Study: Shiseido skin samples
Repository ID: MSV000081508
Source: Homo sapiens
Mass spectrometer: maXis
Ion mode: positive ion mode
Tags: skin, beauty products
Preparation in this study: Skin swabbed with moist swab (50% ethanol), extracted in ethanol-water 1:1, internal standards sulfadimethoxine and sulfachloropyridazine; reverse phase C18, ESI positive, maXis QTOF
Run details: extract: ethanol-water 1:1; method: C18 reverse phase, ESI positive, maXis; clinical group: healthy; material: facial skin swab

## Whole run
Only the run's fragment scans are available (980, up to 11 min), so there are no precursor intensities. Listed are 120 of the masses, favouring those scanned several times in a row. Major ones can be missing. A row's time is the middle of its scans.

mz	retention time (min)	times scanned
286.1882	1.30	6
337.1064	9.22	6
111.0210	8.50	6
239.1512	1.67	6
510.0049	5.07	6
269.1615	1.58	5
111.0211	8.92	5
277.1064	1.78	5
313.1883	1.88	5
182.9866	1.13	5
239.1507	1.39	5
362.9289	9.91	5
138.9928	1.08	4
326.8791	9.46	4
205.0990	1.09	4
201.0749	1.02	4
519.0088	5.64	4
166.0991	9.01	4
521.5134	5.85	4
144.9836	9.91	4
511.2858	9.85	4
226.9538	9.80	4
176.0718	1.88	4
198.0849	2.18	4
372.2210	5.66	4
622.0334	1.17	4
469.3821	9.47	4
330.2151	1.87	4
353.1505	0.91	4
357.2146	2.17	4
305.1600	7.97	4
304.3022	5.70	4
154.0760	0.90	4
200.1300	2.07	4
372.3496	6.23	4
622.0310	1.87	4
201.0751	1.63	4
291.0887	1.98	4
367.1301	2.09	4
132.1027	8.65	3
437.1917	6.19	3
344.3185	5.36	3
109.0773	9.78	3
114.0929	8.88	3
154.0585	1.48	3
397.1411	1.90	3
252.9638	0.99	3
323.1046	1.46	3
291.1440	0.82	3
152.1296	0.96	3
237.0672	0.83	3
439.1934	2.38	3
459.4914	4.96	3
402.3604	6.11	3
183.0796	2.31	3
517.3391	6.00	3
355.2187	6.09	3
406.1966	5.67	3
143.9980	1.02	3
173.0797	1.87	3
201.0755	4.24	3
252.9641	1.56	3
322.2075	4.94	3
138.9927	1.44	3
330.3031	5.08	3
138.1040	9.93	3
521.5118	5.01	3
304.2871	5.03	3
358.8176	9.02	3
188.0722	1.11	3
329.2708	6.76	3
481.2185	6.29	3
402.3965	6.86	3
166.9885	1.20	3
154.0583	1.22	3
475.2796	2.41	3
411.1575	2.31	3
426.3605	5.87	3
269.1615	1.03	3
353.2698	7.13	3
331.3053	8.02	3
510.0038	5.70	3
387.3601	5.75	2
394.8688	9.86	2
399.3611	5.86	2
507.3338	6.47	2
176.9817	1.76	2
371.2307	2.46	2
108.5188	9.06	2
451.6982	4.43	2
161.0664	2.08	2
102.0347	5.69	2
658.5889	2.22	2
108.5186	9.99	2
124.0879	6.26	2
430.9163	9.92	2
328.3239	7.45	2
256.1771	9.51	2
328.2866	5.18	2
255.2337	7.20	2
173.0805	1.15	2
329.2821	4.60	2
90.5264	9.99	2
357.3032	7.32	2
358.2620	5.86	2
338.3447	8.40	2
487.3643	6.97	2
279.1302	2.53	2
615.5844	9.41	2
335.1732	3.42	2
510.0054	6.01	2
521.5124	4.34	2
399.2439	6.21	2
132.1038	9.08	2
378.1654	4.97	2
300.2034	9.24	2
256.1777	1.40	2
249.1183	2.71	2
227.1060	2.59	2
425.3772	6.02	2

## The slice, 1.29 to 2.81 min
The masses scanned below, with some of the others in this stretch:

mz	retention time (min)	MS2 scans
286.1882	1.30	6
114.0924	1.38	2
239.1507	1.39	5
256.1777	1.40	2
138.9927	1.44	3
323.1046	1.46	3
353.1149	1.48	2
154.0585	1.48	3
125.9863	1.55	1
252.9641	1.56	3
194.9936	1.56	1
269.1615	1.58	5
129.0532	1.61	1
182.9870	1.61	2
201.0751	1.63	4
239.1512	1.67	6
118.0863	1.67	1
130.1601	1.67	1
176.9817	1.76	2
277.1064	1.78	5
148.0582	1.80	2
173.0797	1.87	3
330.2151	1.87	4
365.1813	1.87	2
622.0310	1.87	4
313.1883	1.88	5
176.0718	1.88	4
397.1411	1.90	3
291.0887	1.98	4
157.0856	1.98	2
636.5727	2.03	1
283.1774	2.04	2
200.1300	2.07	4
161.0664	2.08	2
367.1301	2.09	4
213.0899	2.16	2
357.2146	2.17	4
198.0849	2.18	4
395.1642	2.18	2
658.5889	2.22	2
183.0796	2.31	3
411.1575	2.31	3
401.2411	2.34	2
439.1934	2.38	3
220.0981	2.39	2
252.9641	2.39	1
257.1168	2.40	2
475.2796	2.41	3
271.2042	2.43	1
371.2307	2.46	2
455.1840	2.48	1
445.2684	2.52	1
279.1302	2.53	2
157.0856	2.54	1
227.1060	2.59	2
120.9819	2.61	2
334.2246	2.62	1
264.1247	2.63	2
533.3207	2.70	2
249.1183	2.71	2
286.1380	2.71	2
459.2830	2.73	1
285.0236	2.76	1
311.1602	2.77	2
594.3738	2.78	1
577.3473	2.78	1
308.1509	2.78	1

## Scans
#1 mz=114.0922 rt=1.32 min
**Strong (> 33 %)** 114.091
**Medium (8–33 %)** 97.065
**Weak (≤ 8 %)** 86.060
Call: Likely formula C6H11NO ([M+H]+, ion C6H12NO+).
Peak formulas, by exact mass: m/z 86.060 C4H8NO+; m/z 97.065 C6H9O+; m/z 114.091 precursor

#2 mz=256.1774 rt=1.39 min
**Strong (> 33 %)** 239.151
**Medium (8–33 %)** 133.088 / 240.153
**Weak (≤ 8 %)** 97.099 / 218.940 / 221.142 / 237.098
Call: [M+NH4]+ of C10H22O6, probably pentaethylene glycol, OCCOCCOCCOCCOCCO. A better scan would help confirm this.
Peak formulas, by exact mass: m/z 239.151 C10H23O6+
Possible structures for C10H22O6 [M+NH4]+ (probability): pentaethylene glycol, OCCOCCOCCOCCOCCO 82%; not listed 18%

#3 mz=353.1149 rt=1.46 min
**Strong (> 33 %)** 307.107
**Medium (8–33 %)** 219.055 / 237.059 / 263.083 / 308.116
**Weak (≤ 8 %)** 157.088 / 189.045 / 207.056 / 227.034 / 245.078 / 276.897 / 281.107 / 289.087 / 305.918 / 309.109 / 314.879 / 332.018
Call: Ion formula probably C19H17N2O5+. A better scan would help confirm this.
Peak formulas, by exact mass: m/z 207.056 C13H7N2O+; m/z 263.083 C16H11N2O2+; m/z 307.107 C18H15N2O3+

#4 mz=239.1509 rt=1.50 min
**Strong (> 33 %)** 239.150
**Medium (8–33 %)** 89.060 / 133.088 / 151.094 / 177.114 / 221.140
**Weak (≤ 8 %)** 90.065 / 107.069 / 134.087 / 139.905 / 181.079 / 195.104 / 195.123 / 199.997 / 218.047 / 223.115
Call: Appears at about the same time as scan 2, and the two masses fit one molecule, C10H22O6, as [M+NH4]+ there and [M+H]+ here. Best structure, with high confidence: pentaethylene glycol, OCCOCCOCCOCCOCCO (C10H22O6, [M+H]+). Class: Organooxygen compounds.
Peak formulas, by exact mass: m/z 89.060 C4H9O2+ from *CCOCCO; m/z 107.069 C4H11O3+ from *OCCOCCO; m/z 133.088 C6H13O3+ from *CCOCCOCCO; m/z 177.114 C8H17O4+ from *CCOCCOCCOCCO; m/z 195.123 C8H19O5+; m/z 221.140 C10H21O5+; m/z 239.150 precursor
Possible structures for C10H22O6 [M+H]+ (probability): pentaethylene glycol, OCCOCCOCCOCCOCCO 91%; not listed 9%

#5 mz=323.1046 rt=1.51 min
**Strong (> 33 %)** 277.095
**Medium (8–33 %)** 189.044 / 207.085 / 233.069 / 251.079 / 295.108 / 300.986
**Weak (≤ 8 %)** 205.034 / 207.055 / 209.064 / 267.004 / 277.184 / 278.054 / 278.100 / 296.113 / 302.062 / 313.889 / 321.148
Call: Ion formula probably C18H15N2O4+. A better scan would help confirm this.
Peak formulas, by exact mass: m/z 207.055 C13H7N2O+; m/z 251.079 C15H11N2O2+; m/z 277.095 C17H13N2O2+; m/z 295.108 C17H15N2O3+

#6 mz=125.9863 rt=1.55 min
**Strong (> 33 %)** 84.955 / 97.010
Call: Reads as inorganic or metal-containing ion. A better scan would help confirm this.

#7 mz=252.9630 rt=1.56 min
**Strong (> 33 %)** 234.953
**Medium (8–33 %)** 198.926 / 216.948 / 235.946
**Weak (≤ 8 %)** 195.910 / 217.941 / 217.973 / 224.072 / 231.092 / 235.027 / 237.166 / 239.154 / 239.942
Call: Reads as inorganic or metal-containing ion.

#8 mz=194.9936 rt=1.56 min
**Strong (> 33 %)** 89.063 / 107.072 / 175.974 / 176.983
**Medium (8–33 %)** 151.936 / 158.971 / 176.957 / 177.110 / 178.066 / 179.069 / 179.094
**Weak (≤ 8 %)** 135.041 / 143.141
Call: Reads as inorganic or metal-containing ion. A better scan would help confirm this.

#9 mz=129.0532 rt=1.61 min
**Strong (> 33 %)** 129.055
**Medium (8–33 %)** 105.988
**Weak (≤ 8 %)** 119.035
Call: Ion formula probably C6H9O3+. A better scan would help confirm this.

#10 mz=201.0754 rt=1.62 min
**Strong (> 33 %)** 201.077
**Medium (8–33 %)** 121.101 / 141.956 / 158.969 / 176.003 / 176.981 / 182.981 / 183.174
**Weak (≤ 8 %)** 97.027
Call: Reads as inorganic or metal-containing ion. A better scan would help confirm this.

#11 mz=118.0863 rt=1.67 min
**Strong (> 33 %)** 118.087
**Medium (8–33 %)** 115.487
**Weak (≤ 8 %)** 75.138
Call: Ion formula probably C5H12NO2+. A better scan would help confirm this.

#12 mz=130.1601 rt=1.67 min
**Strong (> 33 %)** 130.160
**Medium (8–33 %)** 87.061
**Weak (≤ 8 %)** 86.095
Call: The ion is C8H20N+.

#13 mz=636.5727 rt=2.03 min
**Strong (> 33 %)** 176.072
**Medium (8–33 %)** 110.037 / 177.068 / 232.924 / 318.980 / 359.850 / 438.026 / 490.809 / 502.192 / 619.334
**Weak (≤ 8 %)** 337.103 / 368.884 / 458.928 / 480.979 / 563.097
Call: Tentative formulas, best first: C43H74NO2+ 0.11.

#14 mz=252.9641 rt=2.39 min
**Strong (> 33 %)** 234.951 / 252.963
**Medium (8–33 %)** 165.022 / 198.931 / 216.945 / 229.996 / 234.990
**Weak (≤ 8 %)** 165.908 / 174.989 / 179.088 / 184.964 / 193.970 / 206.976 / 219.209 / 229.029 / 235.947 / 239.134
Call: Reads as inorganic or metal-containing ion. A better scan would help confirm this.

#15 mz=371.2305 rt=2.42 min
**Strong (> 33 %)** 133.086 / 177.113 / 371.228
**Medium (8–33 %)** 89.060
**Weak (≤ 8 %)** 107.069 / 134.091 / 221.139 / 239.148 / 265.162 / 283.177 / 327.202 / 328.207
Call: [M+H]+ of C16H34O9, probably Octaethylene glycol, OCCOCCOCCOCCOCCOCCOCCOCCO. Class: Organooxygen compounds.
Peak formulas, by exact mass: m/z 89.060 C4H9O2+ from *CCOCCO; m/z 107.069 C4H11O3+ from *OCCOCCO; m/z 133.086 C6H13O3+ from *CCOCCOCCO; m/z 177.113 C8H17O4+ from *CCOCCOCCOCCO; m/z 221.139 C10H21O5+ from *CCOCCOCCOCCOCCO; m/z 239.148 C10H23O6+ from *OCCOCCOCCOCCOCCO; m/z 283.177 C12H27O7+ from *OCCOCCOCCOCCOCCOCCO; m/z 327.202 C14H31O8+; m/z 371.228 precursor
Possible structures for C16H34O9 [M+H]+ (probability): Octaethylene glycol, OCCOCCOCCOCCOCCOCCOCCOCCO 86%; not listed 14%

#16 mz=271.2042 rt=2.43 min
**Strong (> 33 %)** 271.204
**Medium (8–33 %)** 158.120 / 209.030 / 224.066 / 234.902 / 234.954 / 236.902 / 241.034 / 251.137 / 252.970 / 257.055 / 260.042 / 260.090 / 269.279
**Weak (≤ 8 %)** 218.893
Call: Ion formula probably C14H27N2O3+. A better scan would help confirm this.

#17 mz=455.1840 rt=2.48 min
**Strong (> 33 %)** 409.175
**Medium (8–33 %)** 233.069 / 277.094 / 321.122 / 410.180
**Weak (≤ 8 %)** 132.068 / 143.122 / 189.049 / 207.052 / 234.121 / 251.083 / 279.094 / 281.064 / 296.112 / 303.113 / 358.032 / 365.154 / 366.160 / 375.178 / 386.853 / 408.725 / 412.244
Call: Reads as metal adduct ion.

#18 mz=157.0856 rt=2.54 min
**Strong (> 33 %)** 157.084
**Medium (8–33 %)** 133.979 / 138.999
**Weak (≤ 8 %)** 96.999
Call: Ion formula probably C6H14NaO3+. A better scan would help confirm this.

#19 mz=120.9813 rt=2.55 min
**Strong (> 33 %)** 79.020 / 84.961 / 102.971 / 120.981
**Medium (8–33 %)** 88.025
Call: Reads as inorganic or metal-containing ion. A better scan would help confirm this.

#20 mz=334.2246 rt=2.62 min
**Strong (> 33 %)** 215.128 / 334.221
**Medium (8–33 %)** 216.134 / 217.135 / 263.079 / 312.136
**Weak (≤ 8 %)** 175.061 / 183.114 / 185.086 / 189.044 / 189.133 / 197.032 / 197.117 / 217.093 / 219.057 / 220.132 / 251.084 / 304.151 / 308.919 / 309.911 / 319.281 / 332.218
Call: Tentative formulas, best first: C16H32NO6+ 0.10.

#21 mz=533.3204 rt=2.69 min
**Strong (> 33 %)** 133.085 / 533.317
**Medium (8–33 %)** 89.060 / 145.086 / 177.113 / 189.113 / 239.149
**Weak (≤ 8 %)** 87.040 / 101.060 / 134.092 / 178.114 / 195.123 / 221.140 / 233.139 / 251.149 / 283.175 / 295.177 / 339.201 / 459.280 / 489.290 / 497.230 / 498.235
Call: Likely formula C23H48O13 ([M+H]+, ion C23H49O13+).
Peak formulas, by exact mass: m/z 89.060 C4H9O2+; m/z 101.060 C5H9O2+; m/z 133.085 C6H13O3+; m/z 145.086 C7H13O3+; m/z 177.113 C8H17O4+; m/z 189.113 C9H17O4+; m/z 195.123 C8H19O5+; m/z 221.140 C10H21O5+; m/z 233.139 C11H21O5+; m/z 239.149 C10H23O6+; m/z 251.149 C11H23O6+; m/z 283.175 C12H27O7+; m/z 295.177 C13H27O7+; m/z 339.201 C15H31O8+; m/z 459.280 C20H43O11+; m/z 489.290 C21H45O12+; m/z 533.317 precursor
Possible structures for C23H48O13 [M+H]+ (probability): OCCOCCOCCOCCOCCOCC(O)COCCOCCOCCOCCOCCO (in silico) 5%; OCCOCCOCCOCCOCCOCCOCC(O)COCCOCCOCCOCCO (in silico) 3%; OCCOCCOCCOCC(COCCOCCO)(COCCOCCO)COCCOCCO 3%; not listed 89%

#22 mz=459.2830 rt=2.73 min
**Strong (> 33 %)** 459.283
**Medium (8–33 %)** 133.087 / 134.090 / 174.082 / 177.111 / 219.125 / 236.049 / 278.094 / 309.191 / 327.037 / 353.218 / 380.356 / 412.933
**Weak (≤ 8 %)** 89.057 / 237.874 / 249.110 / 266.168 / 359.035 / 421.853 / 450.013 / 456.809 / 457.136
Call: [M+H]+ of C20H42O11; best candidate, uncertain: decaethylene glycol, OCCOCCOCCOCCOCCOCCOCCOCCOCCOCCO.

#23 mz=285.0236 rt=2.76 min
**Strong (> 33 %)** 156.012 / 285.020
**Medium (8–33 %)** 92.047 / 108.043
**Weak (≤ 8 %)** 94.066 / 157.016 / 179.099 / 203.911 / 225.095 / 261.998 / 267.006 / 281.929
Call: [M+H]+ of C10H9ClN4O2S, probably Sulfachloropyridazine, Nc1ccc(S(=O)(=O)Nc2ccc(Cl)nn2)cc1. Class: Benzene and substituted derivatives.
Peak formulas, by exact mass: m/z 94.066 C6H8N+ from *c1ccc(N)cc1; m/z 156.012 C6H6NO2S+ from *S(=O)(=O)c1ccc(N)cc1; m/z 285.020 precursor
Possible structures for C10H9ClN4O2S [M+H]+ (probability): Sulfachloropyridazine, Nc1ccc(S(=O)(=O)Nc2ccc(Cl)nn2)cc1 88%; Sulfaclozine, Nc1ccc(S(=O)(=O)Nc2cncc(Cl)n2)cc1 4%; not listed 8%

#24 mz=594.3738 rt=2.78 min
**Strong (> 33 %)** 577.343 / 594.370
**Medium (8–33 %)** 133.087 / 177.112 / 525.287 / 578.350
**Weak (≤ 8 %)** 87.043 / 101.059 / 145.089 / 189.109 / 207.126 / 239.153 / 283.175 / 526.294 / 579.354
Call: Likely formula C25H52O14 ([M+NH4]+, ion C25H56NO14+).
Peak formulas, by exact mass: m/z 133.087 C6H13O3+; m/z 177.112 C8H17O4+; m/z 577.343 C25H53O14+; m/z 594.370 precursor
Possible structures for C25H52O14 [M+NH4]+ (probability): OCCOCCOCCOCCOCCOCCOCC(O)COCCOCCOCCOCCOCCO (in silico) 6%; OCCOCCOCCOCCOCCOCCOCCOCC(O)COCCOCCOCCOCCO (in silico) 4%; not listed 90%

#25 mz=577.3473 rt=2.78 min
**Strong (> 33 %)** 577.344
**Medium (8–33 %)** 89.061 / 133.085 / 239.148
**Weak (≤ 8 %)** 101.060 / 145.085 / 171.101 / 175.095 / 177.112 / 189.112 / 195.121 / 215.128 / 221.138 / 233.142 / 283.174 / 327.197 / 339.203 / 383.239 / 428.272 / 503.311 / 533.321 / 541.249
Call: Appears at about the same time as scan 24, and the two masses fit one molecule, C25H52O14, as [M+NH4]+ there and [M+H]+ here. So this ion is probably C25H53O14+.
Peak formulas, by exact mass: m/z 89.061 C4H9O2+; m/z 101.060 C5H9O2+; m/z 133.085 C6H13O3+; m/z 145.085 C7H13O3+; m/z 171.101 C9H15O3+; m/z 175.095 C8H15O4+; m/z 177.112 C8H17O4+; m/z 189.112 C9H17O4+; m/z 195.121 C8H19O5+; m/z 215.128 C11H19O4+; m/z 221.138 C10H21O5+; m/z 239.148 C10H23O6+; m/z 283.174 C12H27O7+; m/z 339.203 C15H31O8+; m/z 503.311 C22H47O12+; m/z 533.321 C23H49O13+; m/z 577.344 precursor

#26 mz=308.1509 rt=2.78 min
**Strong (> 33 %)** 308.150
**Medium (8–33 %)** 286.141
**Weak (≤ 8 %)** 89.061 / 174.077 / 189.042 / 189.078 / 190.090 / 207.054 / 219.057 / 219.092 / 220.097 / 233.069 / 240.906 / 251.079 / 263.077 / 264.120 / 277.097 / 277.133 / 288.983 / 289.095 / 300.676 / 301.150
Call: Fragments with one fitting formula: 89.061 C4H9O2+.

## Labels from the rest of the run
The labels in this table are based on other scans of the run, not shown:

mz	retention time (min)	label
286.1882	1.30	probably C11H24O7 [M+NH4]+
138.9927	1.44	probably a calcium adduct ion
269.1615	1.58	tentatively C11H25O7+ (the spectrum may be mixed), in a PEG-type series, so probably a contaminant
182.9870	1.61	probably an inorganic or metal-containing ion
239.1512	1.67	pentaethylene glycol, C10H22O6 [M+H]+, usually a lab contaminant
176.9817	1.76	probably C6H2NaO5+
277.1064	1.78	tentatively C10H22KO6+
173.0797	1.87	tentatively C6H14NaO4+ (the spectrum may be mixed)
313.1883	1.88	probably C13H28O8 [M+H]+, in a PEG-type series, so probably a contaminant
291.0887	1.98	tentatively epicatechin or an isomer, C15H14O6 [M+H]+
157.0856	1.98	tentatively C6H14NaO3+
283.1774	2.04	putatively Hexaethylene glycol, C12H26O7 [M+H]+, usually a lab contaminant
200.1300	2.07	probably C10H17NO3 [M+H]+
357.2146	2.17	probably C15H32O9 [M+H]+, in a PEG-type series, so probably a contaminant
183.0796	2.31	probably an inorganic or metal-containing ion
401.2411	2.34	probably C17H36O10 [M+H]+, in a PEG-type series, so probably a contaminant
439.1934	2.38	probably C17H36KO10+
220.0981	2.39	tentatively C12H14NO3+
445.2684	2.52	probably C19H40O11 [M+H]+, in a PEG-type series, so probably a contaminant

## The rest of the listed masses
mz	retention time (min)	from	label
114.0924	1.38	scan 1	probably C6H11NO [M+H]+
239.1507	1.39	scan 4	pentaethylene glycol, C10H22O6 [M+H]+, usually a lab contaminant
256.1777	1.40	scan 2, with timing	probably [M+NH4]+ of the molecule that gives 239.1507 (pentaethylene glycol), usually a lab contaminant
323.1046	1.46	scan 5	tentatively C18H15N2O4+
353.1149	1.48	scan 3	tentatively C19H17N2O5+
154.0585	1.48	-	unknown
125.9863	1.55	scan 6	probably an inorganic or metal-containing ion
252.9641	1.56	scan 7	probably an inorganic or metal-containing ion
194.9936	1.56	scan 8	probably an inorganic or metal-containing ion
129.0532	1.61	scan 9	tentatively C6H9O3+
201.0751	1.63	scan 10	probably an inorganic or metal-containing ion
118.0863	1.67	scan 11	tentatively C5H12NO2+
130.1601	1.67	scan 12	probably C8H20N+
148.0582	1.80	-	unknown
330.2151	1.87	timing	probably [M+NH4]+ of the molecule that gives 313.1883 (C13H28O8), in a PEG-type series, so probably a contaminant
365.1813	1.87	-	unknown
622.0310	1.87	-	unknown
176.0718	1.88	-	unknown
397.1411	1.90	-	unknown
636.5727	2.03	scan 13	unknown
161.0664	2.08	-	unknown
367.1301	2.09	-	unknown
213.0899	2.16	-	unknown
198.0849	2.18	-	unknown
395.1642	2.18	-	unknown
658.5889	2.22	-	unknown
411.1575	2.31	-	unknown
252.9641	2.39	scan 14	probably an inorganic or metal-containing ion
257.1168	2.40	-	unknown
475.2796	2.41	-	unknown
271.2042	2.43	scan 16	tentatively C14H27N2O3+
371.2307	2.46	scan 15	likely Octaethylene glycol, C16H34O9 [M+H]+, usually a lab contaminant
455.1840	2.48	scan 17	probably a metal adduct ion
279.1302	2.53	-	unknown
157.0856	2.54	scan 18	tentatively C6H14NaO3+
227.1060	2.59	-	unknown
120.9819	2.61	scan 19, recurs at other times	probably an inorganic or metal-containing ion (perhaps background, or a peak's tail)
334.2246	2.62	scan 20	unknown
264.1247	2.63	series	probably a PEG-type polymer or detergent, one of a series with steps of C2H4O
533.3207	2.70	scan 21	probably C23H48O13 [M+H]+
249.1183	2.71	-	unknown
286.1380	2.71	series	probably a PEG-type polymer or detergent, one of a series with steps of C2H4O
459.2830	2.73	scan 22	tentatively decaethylene glycol, C20H42O11 [M+H]+, usually a lab contaminant
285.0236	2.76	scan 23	likely Sulfachloropyridazine, C10H9ClN4O2S [M+H]+, often an added standard
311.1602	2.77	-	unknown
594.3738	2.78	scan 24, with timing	probably [M+NH4]+ of the molecule that gives 577.3473 (C25H52O14)
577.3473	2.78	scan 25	probably C25H52O14 [M+H]+
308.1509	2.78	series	probably a PEG-type polymer or detergent, one of a series with steps of C2H4O

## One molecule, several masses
- At 1.39 min, 2 masses probably come from one molecule, pentaethylene glycol (C10H22O6), usually a lab contaminant: 239.1507 [M+H]+ and 256.1777 [M+NH4]+.
- At 1.88 min, 2 masses probably come from one molecule, C13H28O8, in a PEG-type series, so probably a contaminant: 313.1883 [M+H]+ and 330.2151 [M+NH4]+.
- At 2.78 min, 2 masses probably come from one molecule, C25H52O14: 577.3473 [M+H]+ and 594.3738 [M+NH4]+.